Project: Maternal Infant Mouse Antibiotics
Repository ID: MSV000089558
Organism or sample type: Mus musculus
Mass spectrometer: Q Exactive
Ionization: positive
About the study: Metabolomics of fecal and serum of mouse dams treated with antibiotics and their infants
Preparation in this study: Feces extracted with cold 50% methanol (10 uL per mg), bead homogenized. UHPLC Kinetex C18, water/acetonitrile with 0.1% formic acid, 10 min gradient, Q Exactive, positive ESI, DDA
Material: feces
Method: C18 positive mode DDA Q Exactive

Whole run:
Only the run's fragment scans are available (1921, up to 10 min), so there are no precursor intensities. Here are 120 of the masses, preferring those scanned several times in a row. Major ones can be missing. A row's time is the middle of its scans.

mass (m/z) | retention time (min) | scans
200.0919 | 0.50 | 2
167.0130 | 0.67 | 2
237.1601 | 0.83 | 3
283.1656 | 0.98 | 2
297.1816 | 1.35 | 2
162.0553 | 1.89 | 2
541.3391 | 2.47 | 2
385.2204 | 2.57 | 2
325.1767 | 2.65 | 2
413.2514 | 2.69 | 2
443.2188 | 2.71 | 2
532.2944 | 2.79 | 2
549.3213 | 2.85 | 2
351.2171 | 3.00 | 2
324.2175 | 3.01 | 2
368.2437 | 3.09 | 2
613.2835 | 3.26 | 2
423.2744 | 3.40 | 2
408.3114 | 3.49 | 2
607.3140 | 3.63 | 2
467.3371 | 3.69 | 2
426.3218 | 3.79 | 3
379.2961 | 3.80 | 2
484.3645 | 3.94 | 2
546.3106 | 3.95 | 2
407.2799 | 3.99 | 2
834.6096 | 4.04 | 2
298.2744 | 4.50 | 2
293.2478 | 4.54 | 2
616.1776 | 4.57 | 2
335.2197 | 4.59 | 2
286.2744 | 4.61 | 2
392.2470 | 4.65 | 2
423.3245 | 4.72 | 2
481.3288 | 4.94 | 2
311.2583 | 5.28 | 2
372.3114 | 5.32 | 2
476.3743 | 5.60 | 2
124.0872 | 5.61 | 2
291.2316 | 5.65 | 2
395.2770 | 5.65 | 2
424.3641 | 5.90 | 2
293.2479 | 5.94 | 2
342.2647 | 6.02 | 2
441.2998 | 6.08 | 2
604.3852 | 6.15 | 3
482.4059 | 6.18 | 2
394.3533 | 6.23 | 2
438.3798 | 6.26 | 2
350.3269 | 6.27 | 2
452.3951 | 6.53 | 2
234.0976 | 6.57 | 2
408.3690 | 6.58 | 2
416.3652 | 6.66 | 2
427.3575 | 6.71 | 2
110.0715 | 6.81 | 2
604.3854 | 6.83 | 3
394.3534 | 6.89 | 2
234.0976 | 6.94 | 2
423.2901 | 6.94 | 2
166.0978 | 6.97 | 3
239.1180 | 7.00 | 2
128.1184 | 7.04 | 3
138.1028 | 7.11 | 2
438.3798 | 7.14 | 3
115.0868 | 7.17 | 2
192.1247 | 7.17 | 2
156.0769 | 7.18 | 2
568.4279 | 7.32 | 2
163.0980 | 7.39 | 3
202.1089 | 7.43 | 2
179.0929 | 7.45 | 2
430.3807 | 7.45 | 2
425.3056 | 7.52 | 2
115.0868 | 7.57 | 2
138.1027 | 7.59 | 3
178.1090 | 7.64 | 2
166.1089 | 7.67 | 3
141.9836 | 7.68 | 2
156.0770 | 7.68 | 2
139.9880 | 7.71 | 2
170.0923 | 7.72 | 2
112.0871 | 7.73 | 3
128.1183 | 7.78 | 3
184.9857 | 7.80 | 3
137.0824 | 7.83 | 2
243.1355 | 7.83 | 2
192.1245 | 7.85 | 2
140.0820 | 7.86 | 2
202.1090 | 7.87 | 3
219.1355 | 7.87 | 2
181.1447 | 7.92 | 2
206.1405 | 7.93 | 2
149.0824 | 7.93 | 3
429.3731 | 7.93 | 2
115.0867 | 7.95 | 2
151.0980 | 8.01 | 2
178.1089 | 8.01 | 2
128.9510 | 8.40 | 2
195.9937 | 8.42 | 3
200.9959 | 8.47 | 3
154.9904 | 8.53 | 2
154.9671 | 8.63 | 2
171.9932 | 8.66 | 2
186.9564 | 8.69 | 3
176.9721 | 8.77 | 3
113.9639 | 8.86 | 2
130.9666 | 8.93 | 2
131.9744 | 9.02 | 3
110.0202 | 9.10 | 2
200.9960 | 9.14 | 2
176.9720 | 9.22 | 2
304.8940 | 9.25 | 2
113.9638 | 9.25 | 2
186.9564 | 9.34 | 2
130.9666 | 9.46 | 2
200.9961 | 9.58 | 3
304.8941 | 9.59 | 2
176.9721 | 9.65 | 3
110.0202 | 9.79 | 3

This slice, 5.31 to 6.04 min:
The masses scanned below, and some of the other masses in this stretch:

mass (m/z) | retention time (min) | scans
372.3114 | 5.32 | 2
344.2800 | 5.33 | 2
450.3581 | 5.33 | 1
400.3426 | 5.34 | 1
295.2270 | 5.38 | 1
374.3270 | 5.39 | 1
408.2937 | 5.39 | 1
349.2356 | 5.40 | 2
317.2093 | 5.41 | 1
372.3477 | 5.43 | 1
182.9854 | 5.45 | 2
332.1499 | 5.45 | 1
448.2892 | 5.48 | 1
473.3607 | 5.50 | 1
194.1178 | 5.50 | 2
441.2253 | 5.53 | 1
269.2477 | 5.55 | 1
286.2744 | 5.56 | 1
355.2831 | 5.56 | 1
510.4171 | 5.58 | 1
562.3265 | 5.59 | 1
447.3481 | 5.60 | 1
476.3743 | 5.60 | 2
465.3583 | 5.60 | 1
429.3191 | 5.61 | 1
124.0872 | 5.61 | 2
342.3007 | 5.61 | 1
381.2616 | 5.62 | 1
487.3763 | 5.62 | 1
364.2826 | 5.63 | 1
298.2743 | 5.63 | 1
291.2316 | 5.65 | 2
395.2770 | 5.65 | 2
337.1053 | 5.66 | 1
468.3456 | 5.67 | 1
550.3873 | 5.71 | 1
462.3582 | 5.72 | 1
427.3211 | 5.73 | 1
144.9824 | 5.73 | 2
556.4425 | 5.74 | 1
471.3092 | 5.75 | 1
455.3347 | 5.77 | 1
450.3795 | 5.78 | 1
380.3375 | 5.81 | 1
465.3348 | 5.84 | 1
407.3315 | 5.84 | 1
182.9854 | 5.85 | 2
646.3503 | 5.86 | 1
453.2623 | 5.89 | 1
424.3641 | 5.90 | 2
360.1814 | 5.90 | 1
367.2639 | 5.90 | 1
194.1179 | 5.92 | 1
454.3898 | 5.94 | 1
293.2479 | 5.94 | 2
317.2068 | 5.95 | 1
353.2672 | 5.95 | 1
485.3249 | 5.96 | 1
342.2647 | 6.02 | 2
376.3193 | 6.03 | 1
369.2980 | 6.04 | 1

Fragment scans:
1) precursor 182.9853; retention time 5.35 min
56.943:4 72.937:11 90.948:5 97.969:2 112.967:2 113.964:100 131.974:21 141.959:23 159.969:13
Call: Reads as inorganic or metal-containing ion.

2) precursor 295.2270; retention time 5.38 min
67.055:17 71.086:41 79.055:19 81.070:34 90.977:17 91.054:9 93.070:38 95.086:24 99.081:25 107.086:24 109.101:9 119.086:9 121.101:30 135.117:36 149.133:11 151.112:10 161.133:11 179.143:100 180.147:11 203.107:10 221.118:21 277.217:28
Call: FA 18:3;O, C18H30O3, [M+H]+ (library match). Only the carbons, unsaturation and extra oxygens of the chain are known.
Peak assignments:
67.055 C5H7+
71.086 C5H11+
79.055 C6H7+
81.070 C6H9+
91.054 C7H7+
93.070 C7H9+
95.086 C7H11+
99.081 C6H11O+ loss of C12H20O2
107.086 C8H11+ loss of C10H20O3
109.101 C8H13+ loss of C10H18O3
119.086 C9H11+ loss of C9H20O3
121.101 C9H13+ loss of C9H18O3
135.117 C10H15+ loss of C8H16O3
149.133 C11H17+ loss of C7H14O3
151.112 C10H15O+ loss of C8H16O2
161.133 C12H17+ loss of C6H14O3
179.143 C12H19O+ loss of C6H12O2
277.217 C18H29O2+ loss of H2O

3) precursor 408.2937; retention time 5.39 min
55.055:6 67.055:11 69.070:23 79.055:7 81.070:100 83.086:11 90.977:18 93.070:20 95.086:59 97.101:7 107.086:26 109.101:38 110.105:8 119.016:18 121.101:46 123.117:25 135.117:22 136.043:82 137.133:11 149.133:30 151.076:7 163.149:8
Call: Ion C24H42NO2S+, likely [M+H]+ of C24H41NO2S; structure open. Class: Prenol lipids.
Peak assignments:
55.055 C4H7+
67.055 C5H7+
69.070 C5H9+
79.055 C6H7+
81.070 C6H9+
83.086 C6H11+
93.070 C7H9+
95.086 C7H11+
97.101 C7H13+
107.086 C8H11+
109.101 C8H13+
119.016 C4H7O2S+
121.101 C9H13+
123.117 C9H15+
135.117 C10H15+
136.043 C4H10NO2S+
137.133 C10H17+
149.133 C11H17+
151.076 C9H11O2+
163.149 C12H19+
Ranked candidates for C24H41NO2S [M+H]+:
COC(=O)C(N)CSCC=C(C)CCC=C(C)CCC=C(C)CCC=C(C)C (0.37)
COC(=O)C(CS)NCC=C(C)CCC=C(C)CCC=C(C)CCC=C(C)C (0.04)
COC(=O)C(N)CSC(C=C(C)CCC=C(C)C)CC=C(C)CCC=C(C)C (0.03)
none of these (0.56)

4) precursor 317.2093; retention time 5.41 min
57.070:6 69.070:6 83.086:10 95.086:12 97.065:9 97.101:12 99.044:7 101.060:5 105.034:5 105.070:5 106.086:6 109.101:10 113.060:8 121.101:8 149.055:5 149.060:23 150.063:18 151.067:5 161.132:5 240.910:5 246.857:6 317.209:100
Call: Appears at about the same time as scan 2, and together they fit one molecule, C18H30O3, as [M+H]+ there and [M+Na]+ here. The ion is then C18H30NaO3+.
Peak assignments:
57.070 C4H9+
69.070 C5H9+
83.086 C6H11+
95.086 C7H11+
97.065 C6H9O+
97.101 C7H13+
99.044 C5H7O2+
101.060 C5H9O2+
105.034 C7H5O+
105.070 C8H9+
109.101 C8H13+
113.060 C6H9O2+
121.101 C9H13+ loss of C9H17NaO3
149.060 C9H9O2+
161.132 C12H17+ loss of C6H13NaO3
317.209 C18H30NaO3+ precursor

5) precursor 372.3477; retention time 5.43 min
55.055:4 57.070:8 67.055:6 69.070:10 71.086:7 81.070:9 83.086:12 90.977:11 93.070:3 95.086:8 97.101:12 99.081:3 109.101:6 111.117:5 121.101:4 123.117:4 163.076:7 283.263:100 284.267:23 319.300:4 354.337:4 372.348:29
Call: Ion formula C22H46NO3+; adduct and structure open.
Peak assignments:
57.070 C4H9+
67.055 C5H7+
69.070 C5H9+
71.086 C5H11+
81.070 C6H9+
83.086 C6H11+
95.086 C7H11+
97.101 C7H13+
109.101 C8H13+
111.117 C8H15+
123.117 C9H15+
283.263 C18H35O2+ loss of C4H11NO
319.300 C22H39O+ loss of 2 H2O + NH3
354.337 C22H44NO2+ loss of H2O
372.348 C22H46NO3+ precursor

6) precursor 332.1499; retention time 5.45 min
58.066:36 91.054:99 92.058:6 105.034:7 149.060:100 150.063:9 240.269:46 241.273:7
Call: Ion formula C18H22NO5+; adduct and structure open.
Peak assignments:
91.054 C7H7+
105.034 C7H5O+
149.060 C9H9O2+ loss of C9H13NO3

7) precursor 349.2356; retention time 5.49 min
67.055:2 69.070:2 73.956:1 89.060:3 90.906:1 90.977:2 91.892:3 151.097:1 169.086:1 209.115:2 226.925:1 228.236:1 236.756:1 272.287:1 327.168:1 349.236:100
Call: Ion formula C19H34NaO4+; adduct and structure open. A better scan would help confirm this.

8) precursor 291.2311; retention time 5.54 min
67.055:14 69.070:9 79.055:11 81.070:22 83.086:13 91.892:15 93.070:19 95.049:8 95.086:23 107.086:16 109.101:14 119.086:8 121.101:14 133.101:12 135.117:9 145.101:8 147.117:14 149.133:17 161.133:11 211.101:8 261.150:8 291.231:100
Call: Small ions: 161.133 C12H17+, 149.133 C11H17+, 147.117 C11H15+, 135.117 C10H15+, 133.101 C10H13+, 121.101 C9H13+, 119.086 C9H11+, 109.101 C8H13+, 107.086 C8H11+, 95.086 C7H11+, 95.049 C6H7O+, 93.070 C7H9+, 83.086 C6H11+, 81.070 C6H9+, 79.055 C6H7+, 69.070 C5H9+, 67.055 C5H7+. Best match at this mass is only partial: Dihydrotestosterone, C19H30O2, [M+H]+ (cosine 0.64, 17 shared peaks).

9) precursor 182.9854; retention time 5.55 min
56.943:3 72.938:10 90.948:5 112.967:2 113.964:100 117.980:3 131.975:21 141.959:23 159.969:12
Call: Reads as inorganic or metal-containing ion.

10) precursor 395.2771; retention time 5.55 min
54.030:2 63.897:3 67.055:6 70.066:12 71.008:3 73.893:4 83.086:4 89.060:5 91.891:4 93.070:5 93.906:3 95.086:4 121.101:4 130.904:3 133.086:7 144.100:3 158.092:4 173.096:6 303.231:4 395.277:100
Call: Small ions: 133.086 C6H13O3+, 121.101 C9H13+, 95.086 C7H11+, 93.070 C7H9+, 89.060 C4H9O2+, 83.086 C6H11+, 70.066 C4H8N+, 67.055 C5H7+. Often a marker: 133.086 (polyethylene glycol unit), 89.060 (polyethylene glycol unit), 70.066 (proline immonium); isomers are possible.

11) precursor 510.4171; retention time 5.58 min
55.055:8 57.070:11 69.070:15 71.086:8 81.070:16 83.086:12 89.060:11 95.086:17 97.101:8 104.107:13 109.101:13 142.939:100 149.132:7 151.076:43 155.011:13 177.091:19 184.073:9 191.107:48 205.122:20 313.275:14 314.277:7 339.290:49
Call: Small ions: 151.076 C9H11O2+, 149.132 C11H17+, 109.101 C8H13+, 104.107 C5H14NO+, 97.101 C7H13+, 95.086 C7H11+, 89.060 C4H9O2+, 83.086 C6H11+, 81.070 C6H9+, 71.086 C5H11+, 69.070 C5H9+.

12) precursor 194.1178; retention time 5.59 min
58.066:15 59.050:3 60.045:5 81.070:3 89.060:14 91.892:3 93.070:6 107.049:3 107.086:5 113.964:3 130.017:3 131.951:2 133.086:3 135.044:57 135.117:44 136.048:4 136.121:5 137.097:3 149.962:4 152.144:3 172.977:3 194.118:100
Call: Best ion formula, uncertain: C11H16NO2+.
Peak assignments:
58.066 C3H8N+ loss of C8H8O2
59.050 C3H7O+ loss of C8H9NO
60.045 C2H6NO+ loss of C9H10O
81.070 C6H9+ loss of C5H7NO2
93.070 C7H9+ loss of C4H7NO2
107.049 C7H7O+ loss of C4H9NO
107.086 C8H11+ loss of C3H5NO2
135.044 C8H7O2+ loss of C3H9N
135.117 C10H15+ loss of CHNO2
137.097 C9H13O+ loss of C2H3NO
194.118 C11H16NO2+ precursor

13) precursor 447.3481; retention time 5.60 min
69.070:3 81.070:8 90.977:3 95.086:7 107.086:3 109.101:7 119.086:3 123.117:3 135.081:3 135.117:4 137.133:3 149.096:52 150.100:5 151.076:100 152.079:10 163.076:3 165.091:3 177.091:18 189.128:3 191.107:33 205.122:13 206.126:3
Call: Tentatively 13'-Carboxy-gamma-tocopherol, Cc1c(O)cc2c(c1C)OC(C)(CCCC(C)CCCC(C)CCCC(C)C(=O)O)CC2 or a related isomer (C28H46O4, [M+H]+). Class: Prenol lipids.
Peak assignments:
81.070 C6H9+
95.086 C7H11+
109.101 C8H13+
135.117 C10H15+
149.096 C10H13O+
151.076 C9H11O2+
177.091 C11H13O2+
191.107 C12H15O2+
205.122 C13H17O2+

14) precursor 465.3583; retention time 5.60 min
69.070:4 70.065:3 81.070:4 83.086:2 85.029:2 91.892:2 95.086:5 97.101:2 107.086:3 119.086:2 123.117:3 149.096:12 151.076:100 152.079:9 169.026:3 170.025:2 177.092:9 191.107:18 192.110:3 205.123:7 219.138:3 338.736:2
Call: Ion formula C28H49O5+; adduct and structure open. Class: Prenol lipids.
Peak assignments:
81.070 C6H9+
95.086 C7H11+
149.096 C10H13O+
151.076 C9H11O2+
177.092 C11H13O2+
191.107 C12H15O2+
205.123 C13H17O2+

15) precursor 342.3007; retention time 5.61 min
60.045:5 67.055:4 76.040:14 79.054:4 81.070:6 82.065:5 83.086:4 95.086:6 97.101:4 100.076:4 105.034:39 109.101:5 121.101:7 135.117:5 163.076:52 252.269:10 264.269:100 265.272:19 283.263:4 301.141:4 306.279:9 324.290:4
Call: Probably Cer 20:1;O2, C20H39NO3, as [M+H]+.
Peak assignments:
60.045 C2H6NO+
67.055 C5H7+
76.040 C2H6NO2+
81.070 C6H9+
82.065 C5H8N+
83.086 C6H11+
95.086 C7H11+
100.076 C5H10NO+
105.034 C7H5O+
109.101 C8H13+
121.101 C9H13+
135.117 C10H15+
252.269 C17H34N+ loss of C3H6O3
264.269 C18H34N+ loss of C2H6O3
283.263 C18H35O2+ loss of C2H5NO
306.279 C20H36NO+ loss of 2 H2O

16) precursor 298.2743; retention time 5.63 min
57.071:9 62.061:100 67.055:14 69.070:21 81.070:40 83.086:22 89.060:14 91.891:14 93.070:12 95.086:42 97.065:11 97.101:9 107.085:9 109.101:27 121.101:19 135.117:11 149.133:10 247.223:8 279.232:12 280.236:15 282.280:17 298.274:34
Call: Level 3: NAE 16:1 | C18H35NO2 | [M+H]+.
Peak assignments:
57.071 C4H9+
62.061 C2H8NO+
67.055 C5H7+
69.070 C5H9+
81.070 C6H9+
83.086 C6H11+
93.070 C7H9+
95.086 C7H11+
97.065 C6H9O+
97.101 C7H13+
107.085 C8H11+
109.101 C8H13+ loss of C10H23NO2
121.101 C9H13+
135.117 C10H15+
149.133 C11H17+
298.274 C18H36NO2+ precursor

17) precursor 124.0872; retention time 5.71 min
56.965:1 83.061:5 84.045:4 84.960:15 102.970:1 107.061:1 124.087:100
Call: Best ion formula, uncertain: C6H10N3+. This spectrum alone may not be enough to confirm it.

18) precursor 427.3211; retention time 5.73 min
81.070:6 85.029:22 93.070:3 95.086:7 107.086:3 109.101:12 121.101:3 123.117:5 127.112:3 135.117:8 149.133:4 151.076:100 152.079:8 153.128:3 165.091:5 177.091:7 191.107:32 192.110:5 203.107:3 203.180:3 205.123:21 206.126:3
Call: Ion formula C28H43O3+; adduct and structure open. Class: Prenol lipids.
Peak assignments:
81.070 C6H9+
85.029 C4H5O2+
95.086 C7H11+
109.101 C8H13+
123.117 C9H15+
135.117 C10H15+
151.076 C9H11O2+
165.091 C10H13O2+
177.091 C11H13O2+
191.107 C12H15O2+
205.123 C13H17O2+
Ranked candidates for C28H42O3 [M+H]+:
13'-Hydroxy-gamma-tocotrienol, CC(=CCCC(C)=CCCC(C)=CCCC1(C)CCc2cc(O)c(C)c(C)c2O1)CO (0.13)
CC(=CCCC1(C)CCc2cc(O)c(C)c(C)c2O1)CCC=C(C)CCC(=O)C(C)C (in silico) (0.03)
none of these (0.84)

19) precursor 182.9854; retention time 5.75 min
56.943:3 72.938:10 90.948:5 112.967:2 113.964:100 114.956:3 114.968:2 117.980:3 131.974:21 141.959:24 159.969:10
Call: Reads as inorganic or metal-containing ion.

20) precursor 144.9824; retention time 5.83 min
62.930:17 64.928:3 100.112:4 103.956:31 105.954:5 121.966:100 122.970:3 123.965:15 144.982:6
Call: Reads as inorganic or metal-containing ion.

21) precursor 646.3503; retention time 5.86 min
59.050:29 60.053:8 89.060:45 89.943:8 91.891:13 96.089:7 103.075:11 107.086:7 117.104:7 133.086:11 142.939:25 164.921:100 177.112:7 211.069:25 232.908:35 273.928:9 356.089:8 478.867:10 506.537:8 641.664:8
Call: Small ions: 133.086 C6H13O3+, 107.086 C8H11+, 103.075 C5H11O2+, 89.060 C4H9O2+, 59.050 C3H7O+. Often a marker: 89.060 (polyethylene glycol unit); isomers are possible.

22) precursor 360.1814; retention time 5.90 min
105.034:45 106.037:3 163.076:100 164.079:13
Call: Tentatively Di(propylene glycol) dibenzoate, CC(COCC(C)OC(=O)c1ccccc1)OC(=O)c1ccccc1 (C20H22O5, [M+NH4]+). Class: Benzene and substituted derivatives.
Peak assignments:
105.034 C7H5O+
163.076 C10H11O2+ loss of C10H15NO3
Ranked candidates for C20H22O5 [M+NH4]+:
Di(propylene glycol) dibenzoate, CC(COCC(C)OC(=O)c1ccccc1)OC(=O)c1ccccc1 (0.63)
2-(2-benzoyloxypropoxy)propyl benzoate, CC(COC(=O)c1ccccc1)OCC(C)OC(=O)c1ccccc1 (0.14)
2-(1-benzoyloxypropan-2-yloxy)propyl benzoate, CC(COC(=O)c1ccccc1)OC(C)COC(=O)c1ccccc1 (0.06)
3-(3-benzoyloxypropoxy)propyl benzoate, O=C(OCCCOCCCOC(=O)c1ccccc1)c1ccccc1 (0.04)
none of these (0.13)

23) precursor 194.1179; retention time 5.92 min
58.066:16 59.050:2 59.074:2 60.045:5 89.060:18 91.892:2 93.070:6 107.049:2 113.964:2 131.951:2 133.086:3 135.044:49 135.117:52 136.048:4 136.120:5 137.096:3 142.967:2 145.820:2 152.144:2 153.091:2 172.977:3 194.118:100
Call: Best ion formula, uncertain: C11H16NO2+.
Peak assignments:
58.066 C3H8N+ loss of C8H8O2
59.050 C3H7O+ loss of C8H9NO
60.045 C2H6NO+ loss of C9H10O
93.070 C7H9+ loss of C4H7NO2
107.049 C7H7O+ loss of C4H9NO
135.044 C8H7O2+ loss of C3H9N
135.117 C10H15+ loss of CHNO2
137.096 C9H13O+ loss of C2H3NO
153.091 C9H13O2+ loss of C2H3N
194.118 C11H16NO2+ precursor

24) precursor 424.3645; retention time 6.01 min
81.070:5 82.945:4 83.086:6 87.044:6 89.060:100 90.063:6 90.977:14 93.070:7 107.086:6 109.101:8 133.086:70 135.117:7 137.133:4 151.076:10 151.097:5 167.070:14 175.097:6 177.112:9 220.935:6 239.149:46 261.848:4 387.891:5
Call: [M+NH4]+ of C22H46O6; probably Laureth-5, CCCCCCCCCCCCOCCOCCOCCOCCOCCO or a near isomer. Class: Organooxygen compounds.
Peak assignments:
81.070 C6H9+
83.086 C6H11+
87.044 C4H7O2+
93.070 C7H9+
107.086 C8H11+
109.101 C8H13+
135.117 C10H15+
137.133 C10H17+
151.076 C9H11O2+
151.097 C6H15O4+
175.097 C8H15O4+
239.149 C10H23O6+ loss of C12H27N
Ranked candidates for C22H46O6 [M+NH4]+:
Laureth-5, CCCCCCCCCCCCOCCOCCOCCOCCOCCO (0.47)
CCCCCCCCCCC(C)OCCOCCOCCOCCOCCO (0.17)
CCCCCCCCCC(CC)OCCOCCOCCOCCOCCO (0.09)
CCCCCCCC(CCCC)OCCOCCOCCOCCOCCO (0.04)
none of these (0.23)

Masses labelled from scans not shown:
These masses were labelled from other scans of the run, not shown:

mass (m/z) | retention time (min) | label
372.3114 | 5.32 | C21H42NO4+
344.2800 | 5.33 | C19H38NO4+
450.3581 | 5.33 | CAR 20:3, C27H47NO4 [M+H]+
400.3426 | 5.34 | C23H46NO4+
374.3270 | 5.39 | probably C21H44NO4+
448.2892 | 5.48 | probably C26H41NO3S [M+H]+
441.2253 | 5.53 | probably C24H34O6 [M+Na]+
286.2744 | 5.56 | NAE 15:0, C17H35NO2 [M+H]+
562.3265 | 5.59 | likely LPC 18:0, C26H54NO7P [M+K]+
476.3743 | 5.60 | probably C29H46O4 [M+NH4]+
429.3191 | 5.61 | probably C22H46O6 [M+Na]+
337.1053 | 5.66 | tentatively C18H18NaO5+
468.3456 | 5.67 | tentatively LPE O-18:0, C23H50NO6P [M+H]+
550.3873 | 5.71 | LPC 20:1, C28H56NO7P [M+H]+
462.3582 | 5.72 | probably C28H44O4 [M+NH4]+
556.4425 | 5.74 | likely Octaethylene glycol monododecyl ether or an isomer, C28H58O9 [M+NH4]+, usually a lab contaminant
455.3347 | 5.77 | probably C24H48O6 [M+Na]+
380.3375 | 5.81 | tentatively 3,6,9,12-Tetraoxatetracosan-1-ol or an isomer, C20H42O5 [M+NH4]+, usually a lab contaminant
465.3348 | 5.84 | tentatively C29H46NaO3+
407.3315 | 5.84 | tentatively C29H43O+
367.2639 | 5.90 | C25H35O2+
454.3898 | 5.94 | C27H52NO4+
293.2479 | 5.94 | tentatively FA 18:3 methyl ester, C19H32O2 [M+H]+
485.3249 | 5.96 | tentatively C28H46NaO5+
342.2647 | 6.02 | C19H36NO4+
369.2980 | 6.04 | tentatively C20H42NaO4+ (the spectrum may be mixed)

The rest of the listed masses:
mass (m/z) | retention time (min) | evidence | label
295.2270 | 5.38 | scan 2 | putatively FA 18:3;O, C18H30O3 [M+H]+
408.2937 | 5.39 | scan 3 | probably C24H41NO2S [M+H]+
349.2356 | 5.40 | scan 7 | probably C19H34NaO4+
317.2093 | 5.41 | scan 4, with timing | probably [M+Na]+ of the molecule that gives 295.2270 (putatively FA 18:3;O)
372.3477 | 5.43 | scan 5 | C22H46NO3+
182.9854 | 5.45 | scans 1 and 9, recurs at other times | probably an inorganic or metal-containing ion (perhaps background, or a peak's tail)
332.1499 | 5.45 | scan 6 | C18H22NO5+
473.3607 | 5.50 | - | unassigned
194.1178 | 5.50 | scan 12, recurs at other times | tentatively C11H16NO2+ (perhaps background, or a peak's tail)
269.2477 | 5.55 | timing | probably [M+H-NH3]+ of the molecule that gives 286.2744 (NAE 15:0)
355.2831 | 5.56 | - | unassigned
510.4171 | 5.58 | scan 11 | unassigned
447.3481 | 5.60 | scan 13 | tentatively 13'-Carboxy-gamma-tocopherol or an isomer, C28H46O4 [M+H]+
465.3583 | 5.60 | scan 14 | C28H49O5+
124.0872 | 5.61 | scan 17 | tentatively C6H10N3+
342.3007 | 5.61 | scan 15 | likely Cer 20:1;O2, C20H39NO3 [M+H]+
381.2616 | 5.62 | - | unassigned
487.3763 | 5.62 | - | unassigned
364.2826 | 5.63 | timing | probably [M+Na]+ of the molecule that gives 342.3007 (likely Cer 20:1;O2)
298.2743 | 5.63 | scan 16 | NAE 16:1, C18H35NO2 [M+H]+
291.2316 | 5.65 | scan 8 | unassigned
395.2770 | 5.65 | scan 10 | unassigned
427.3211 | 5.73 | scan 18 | C28H43O3+
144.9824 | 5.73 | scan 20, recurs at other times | probably an inorganic or metal-containing ion (perhaps background, or a peak's tail)
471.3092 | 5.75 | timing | probably [M+K]+ of the molecule that gives 455.3347 (C24H48O6)
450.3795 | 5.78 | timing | probably [M+NH4]+ of the molecule that gives 455.3347 (C24H48O6)
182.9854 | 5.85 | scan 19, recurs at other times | probably an inorganic or metal-containing ion (perhaps background, or a peak's tail)
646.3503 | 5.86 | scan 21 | unassigned
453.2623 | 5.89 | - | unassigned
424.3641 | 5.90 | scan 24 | likely Laureth-5 or an isomer, C22H46O6 [M+NH4]+, usually a lab contaminant
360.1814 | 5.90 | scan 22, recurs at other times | tentatively Di(propylene glycol) dibenzoate, C20H22O5 [M+NH4]+, usually a lab contaminant (perhaps background, or a peak's tail)
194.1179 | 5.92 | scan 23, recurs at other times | tentatively C11H16NO2+ (perhaps background, or a peak's tail)
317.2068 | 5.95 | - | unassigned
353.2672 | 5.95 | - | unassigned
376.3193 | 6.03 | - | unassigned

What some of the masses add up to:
- At 5.38 min, 2 masses probably come from one molecule, putatively FA 18:3;O (C18H30O3): 295.2270 [M+H]+ and 317.2093 [M+Na]+.
- At 5.56 min, 2 masses probably come from one molecule, NAE 15:0 (C17H35NO2): 286.2744 [M+H]+ and 269.2477 [M+H-NH3]+.
- At 5.61 min, 2 masses probably come from one molecule, likely Cer 20:1;O2 (C20H39NO3): 342.3007 [M+H]+ and 364.2826 [M+Na]+.
- At 5.77 min, 3 masses probably come from one molecule, C24H48O6: 455.3347 [M+Na]+, 450.3795 [M+NH4]+ and 471.3092 [M+K]+.